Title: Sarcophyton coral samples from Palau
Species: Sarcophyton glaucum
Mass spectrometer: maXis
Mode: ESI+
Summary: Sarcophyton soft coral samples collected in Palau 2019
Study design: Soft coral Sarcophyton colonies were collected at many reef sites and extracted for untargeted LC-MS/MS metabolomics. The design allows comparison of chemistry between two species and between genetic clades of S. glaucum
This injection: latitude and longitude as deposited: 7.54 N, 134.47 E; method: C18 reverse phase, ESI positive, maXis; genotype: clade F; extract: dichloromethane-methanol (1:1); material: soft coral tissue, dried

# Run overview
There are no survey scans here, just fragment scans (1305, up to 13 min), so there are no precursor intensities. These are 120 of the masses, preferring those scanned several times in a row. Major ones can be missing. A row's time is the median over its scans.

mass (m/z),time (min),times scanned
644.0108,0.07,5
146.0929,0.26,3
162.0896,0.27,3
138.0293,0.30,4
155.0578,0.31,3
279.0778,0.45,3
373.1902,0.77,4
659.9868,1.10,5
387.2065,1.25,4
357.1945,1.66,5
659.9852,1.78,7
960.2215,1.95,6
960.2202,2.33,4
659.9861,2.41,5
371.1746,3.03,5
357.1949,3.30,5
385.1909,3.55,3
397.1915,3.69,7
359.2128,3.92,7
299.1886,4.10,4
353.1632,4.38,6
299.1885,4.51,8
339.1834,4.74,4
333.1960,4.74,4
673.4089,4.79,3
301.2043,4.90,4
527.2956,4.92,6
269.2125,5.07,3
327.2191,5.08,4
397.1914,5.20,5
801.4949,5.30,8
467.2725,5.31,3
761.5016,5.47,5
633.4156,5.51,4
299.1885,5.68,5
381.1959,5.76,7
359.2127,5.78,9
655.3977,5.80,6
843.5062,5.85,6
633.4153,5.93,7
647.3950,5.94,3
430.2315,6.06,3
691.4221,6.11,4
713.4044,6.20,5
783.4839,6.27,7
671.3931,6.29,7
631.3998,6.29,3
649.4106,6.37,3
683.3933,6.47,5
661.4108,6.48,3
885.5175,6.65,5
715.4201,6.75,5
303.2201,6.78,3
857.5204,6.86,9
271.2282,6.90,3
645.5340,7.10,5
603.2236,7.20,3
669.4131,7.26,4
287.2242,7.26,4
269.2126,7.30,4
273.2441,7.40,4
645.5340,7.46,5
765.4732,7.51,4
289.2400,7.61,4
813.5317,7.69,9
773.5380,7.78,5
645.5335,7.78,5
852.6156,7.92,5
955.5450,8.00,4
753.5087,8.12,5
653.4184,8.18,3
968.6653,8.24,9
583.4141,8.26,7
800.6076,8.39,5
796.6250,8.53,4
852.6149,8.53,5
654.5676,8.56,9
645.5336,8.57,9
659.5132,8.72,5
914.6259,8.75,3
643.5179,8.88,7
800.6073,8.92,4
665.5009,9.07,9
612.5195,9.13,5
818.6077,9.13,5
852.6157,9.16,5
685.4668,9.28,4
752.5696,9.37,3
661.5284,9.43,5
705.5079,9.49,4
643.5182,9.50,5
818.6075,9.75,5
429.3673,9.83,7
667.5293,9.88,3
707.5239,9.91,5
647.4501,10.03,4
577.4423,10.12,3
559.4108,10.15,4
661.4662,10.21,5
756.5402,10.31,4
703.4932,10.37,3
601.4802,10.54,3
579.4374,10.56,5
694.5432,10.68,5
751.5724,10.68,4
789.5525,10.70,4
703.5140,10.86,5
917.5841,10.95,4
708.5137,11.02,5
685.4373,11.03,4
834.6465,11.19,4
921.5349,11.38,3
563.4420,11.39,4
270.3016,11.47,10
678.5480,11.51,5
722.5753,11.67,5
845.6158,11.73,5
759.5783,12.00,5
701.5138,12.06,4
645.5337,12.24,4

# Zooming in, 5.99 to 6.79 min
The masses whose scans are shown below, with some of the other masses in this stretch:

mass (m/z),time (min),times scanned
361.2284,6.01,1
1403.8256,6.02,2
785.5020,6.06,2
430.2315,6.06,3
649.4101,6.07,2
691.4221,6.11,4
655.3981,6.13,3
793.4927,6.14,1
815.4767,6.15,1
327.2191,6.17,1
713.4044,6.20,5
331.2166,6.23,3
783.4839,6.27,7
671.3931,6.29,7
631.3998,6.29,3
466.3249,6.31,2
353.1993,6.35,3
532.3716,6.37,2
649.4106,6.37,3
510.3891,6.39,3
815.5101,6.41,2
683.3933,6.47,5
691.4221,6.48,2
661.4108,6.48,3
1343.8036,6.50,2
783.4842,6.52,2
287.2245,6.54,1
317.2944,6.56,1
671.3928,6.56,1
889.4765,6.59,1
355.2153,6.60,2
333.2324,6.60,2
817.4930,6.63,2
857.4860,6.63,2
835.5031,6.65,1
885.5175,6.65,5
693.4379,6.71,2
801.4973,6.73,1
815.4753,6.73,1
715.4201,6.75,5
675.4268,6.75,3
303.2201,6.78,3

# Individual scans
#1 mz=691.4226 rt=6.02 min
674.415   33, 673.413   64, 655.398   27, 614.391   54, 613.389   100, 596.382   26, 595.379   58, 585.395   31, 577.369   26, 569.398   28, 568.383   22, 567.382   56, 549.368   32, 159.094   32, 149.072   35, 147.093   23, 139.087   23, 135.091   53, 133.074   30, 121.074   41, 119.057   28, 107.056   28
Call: Fragment formulas: 613.389 C40H53O5+, 595.379 C40H51O4+. Ion formula probably C42H59O8+.

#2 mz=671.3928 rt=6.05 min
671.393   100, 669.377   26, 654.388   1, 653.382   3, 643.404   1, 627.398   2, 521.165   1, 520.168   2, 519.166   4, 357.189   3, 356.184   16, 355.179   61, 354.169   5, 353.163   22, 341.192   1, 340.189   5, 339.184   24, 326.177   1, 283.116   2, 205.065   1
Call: Ranked ion formulas (unconfirmed): C37H55N2O9+, score 0.40.

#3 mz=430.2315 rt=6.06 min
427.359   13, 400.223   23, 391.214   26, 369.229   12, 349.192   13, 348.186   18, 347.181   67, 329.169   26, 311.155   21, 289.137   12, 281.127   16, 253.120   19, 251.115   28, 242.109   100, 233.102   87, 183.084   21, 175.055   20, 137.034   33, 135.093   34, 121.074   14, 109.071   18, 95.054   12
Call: No confident match or formula.

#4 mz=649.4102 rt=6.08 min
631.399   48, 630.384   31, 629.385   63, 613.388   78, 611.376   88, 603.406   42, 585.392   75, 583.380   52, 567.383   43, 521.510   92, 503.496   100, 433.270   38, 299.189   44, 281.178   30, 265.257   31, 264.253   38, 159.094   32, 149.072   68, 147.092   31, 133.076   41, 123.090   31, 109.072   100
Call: Ion formula probably C40H57O7+. A better scan would help confirm this. Some main peaks are unassigned, so the spectrum may be mixed.

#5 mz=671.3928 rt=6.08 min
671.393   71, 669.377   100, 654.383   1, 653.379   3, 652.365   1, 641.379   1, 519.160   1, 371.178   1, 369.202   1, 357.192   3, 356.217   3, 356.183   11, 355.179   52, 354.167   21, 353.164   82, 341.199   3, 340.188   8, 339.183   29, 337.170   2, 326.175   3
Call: Ion formula probably C40H56NaO7+. Another ion of the same compound would help confirm this.

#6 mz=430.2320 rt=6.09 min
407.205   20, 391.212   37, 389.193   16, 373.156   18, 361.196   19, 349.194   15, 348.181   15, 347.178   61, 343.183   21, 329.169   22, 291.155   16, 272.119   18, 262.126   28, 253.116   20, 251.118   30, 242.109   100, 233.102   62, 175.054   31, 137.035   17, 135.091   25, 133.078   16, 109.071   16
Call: Low-mass fragments fit 135.091 C8H11N2+.

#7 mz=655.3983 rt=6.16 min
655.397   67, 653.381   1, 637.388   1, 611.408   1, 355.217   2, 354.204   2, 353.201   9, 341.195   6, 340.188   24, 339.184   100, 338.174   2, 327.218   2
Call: Ion formula C40H56NaO6+; adduct and structure open. Some main peaks are unassigned, so the spectrum may be mixed.

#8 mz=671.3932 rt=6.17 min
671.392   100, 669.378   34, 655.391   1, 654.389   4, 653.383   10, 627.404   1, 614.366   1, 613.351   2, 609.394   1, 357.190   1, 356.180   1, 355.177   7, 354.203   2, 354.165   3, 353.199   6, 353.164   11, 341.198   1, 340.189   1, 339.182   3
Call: Ion formula probably C40H56NaO7+. Another ion of the same compound would help confirm this.

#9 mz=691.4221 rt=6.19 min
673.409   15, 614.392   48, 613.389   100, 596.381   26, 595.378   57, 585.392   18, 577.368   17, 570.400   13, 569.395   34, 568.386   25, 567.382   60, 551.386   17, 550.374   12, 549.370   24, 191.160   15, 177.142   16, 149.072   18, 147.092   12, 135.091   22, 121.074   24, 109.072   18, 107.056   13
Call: Ion formula probably C42H59O8+. A better scan would help confirm this.

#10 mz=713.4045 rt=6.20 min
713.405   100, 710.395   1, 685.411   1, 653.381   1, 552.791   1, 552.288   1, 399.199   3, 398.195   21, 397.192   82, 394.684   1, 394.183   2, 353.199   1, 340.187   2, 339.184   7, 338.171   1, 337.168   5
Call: Ion formula probably C42H58NaO8+. Another ion of the same compound would help confirm this.

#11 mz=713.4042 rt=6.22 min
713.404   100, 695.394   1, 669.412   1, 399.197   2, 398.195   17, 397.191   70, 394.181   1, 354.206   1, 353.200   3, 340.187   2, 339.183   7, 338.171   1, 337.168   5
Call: Ion formula probably C42H58NaO8+. Another ion of the same compound would help confirm this.

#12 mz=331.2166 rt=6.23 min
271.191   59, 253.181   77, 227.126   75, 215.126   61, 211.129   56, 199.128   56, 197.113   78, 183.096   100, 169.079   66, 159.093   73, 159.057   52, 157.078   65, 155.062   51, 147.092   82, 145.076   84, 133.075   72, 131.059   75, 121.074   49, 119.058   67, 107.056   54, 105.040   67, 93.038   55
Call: Low-mass fragments fit 147.092 C9H11N2+, 145.076 C9H9N2+.

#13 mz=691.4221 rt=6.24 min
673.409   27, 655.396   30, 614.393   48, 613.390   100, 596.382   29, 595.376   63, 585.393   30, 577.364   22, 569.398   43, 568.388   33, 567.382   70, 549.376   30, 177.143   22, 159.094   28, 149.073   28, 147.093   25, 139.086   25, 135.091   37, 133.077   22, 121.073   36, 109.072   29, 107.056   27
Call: Ion formula probably C42H59O8+. A better scan would help confirm this.

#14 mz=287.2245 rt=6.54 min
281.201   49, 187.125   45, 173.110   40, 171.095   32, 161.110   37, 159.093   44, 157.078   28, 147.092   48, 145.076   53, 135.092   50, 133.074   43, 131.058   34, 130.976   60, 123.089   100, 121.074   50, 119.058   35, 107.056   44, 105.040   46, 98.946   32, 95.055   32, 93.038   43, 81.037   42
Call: Low-mass fragments fit 147.092 C9H11N2+, 145.076 C9H9N2+, 135.092 C8H11N2+.

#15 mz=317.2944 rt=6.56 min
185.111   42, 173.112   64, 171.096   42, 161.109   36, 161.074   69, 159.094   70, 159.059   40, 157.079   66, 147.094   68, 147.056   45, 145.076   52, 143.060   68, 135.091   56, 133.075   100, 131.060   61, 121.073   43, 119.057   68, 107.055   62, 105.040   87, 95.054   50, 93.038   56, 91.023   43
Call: No confident match or formula.

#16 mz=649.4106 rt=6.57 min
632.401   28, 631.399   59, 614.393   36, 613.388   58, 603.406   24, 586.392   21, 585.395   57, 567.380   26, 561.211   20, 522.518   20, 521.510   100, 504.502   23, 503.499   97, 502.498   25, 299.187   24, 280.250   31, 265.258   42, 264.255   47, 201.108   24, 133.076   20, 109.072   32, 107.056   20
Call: Fragments: 631.399 C40H55O6+, 613.388 C40H53O5+, 603.406 C39H55O5+, 585.395 C39H53O4+. Ion formula probably C40H57O7+. Some main peaks are unassigned, so the spectrum may be mixed.

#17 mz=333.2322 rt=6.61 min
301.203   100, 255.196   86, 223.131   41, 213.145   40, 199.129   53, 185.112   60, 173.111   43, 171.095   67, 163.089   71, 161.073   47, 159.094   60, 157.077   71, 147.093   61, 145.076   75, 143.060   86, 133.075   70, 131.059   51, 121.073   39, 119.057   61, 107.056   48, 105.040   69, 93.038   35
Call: Low-mass fragments fit 145.076 C9H9N2+, 143.060 C9H7N2+.

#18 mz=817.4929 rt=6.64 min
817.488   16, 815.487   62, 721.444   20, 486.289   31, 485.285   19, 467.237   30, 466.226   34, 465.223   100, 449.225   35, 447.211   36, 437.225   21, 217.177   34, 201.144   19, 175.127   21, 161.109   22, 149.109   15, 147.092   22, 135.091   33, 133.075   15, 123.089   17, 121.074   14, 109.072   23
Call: Low-mass fragments fit 147.092 C9H11N2+, 135.091 C8H11N2+, 133.075 C8H9N2+.

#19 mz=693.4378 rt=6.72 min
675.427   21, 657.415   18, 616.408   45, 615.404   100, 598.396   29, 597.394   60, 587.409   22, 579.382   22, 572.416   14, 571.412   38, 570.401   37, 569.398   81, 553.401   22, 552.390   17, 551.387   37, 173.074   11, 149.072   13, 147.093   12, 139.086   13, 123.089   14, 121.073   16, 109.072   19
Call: Ion formula probably C42H61O8+. Estimated probability 0.59.
Ranked candidates for C42H60O8 [M+H]+: CC(=O)OC1CC(C)=CCCC(C)CC(=O)CC23C(=O)OC(C1C(C)C)C2CC(C)=C1CCC2=CCCC(C)(OC2=O)C(O)CCC(C)=CC13 (0.22); other (0.78)

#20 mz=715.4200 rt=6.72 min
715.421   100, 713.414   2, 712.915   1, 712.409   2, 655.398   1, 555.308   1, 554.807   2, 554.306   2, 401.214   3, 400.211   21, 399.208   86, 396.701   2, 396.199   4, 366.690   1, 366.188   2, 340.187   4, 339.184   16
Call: Ion formula probably C42H60NaO8+. Another ion of the same compound would help confirm this.

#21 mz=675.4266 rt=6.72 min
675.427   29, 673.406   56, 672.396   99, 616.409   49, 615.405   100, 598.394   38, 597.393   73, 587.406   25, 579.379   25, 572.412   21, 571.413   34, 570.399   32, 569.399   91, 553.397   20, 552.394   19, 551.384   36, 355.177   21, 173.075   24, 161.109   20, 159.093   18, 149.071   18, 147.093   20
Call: Assigned product ions: 615.405 C40H55O5+, 597.393 C40H53O4+, 571.413 C39H55O3+, 569.399 C39H53O3+. Ion formula probably C42H59O7+.

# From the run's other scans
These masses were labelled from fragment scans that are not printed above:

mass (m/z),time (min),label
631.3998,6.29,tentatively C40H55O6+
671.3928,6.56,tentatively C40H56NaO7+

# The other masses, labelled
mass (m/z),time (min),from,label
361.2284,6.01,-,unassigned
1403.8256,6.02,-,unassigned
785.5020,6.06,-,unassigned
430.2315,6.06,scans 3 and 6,unassigned
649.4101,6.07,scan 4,tentatively C40H57O7+ (the spectrum may be mixed)
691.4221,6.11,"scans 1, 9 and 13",tentatively C42H59O8+
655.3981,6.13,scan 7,probably C40H56NaO6+ (the spectrum may be mixed)
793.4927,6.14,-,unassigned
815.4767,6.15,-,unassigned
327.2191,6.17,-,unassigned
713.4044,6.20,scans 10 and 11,tentatively C42H58NaO8+
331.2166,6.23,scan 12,unassigned
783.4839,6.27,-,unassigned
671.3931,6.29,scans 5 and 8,tentatively C40H56NaO7+
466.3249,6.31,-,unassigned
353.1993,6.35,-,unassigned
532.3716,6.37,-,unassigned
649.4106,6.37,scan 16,tentatively C40H57O7+ (the spectrum may be mixed)
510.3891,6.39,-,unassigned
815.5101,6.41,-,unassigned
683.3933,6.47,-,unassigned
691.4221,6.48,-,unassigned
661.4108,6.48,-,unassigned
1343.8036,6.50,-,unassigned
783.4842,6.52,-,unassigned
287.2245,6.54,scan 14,unassigned
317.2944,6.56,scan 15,unassigned
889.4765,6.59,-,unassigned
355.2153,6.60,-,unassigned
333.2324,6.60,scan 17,unassigned
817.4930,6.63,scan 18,unassigned
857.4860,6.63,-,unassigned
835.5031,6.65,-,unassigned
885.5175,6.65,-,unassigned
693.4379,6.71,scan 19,tentatively C42H61O8+
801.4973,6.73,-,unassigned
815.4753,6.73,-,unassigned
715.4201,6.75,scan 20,tentatively C42H60NaO8+
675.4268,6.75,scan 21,tentatively C42H59O7+
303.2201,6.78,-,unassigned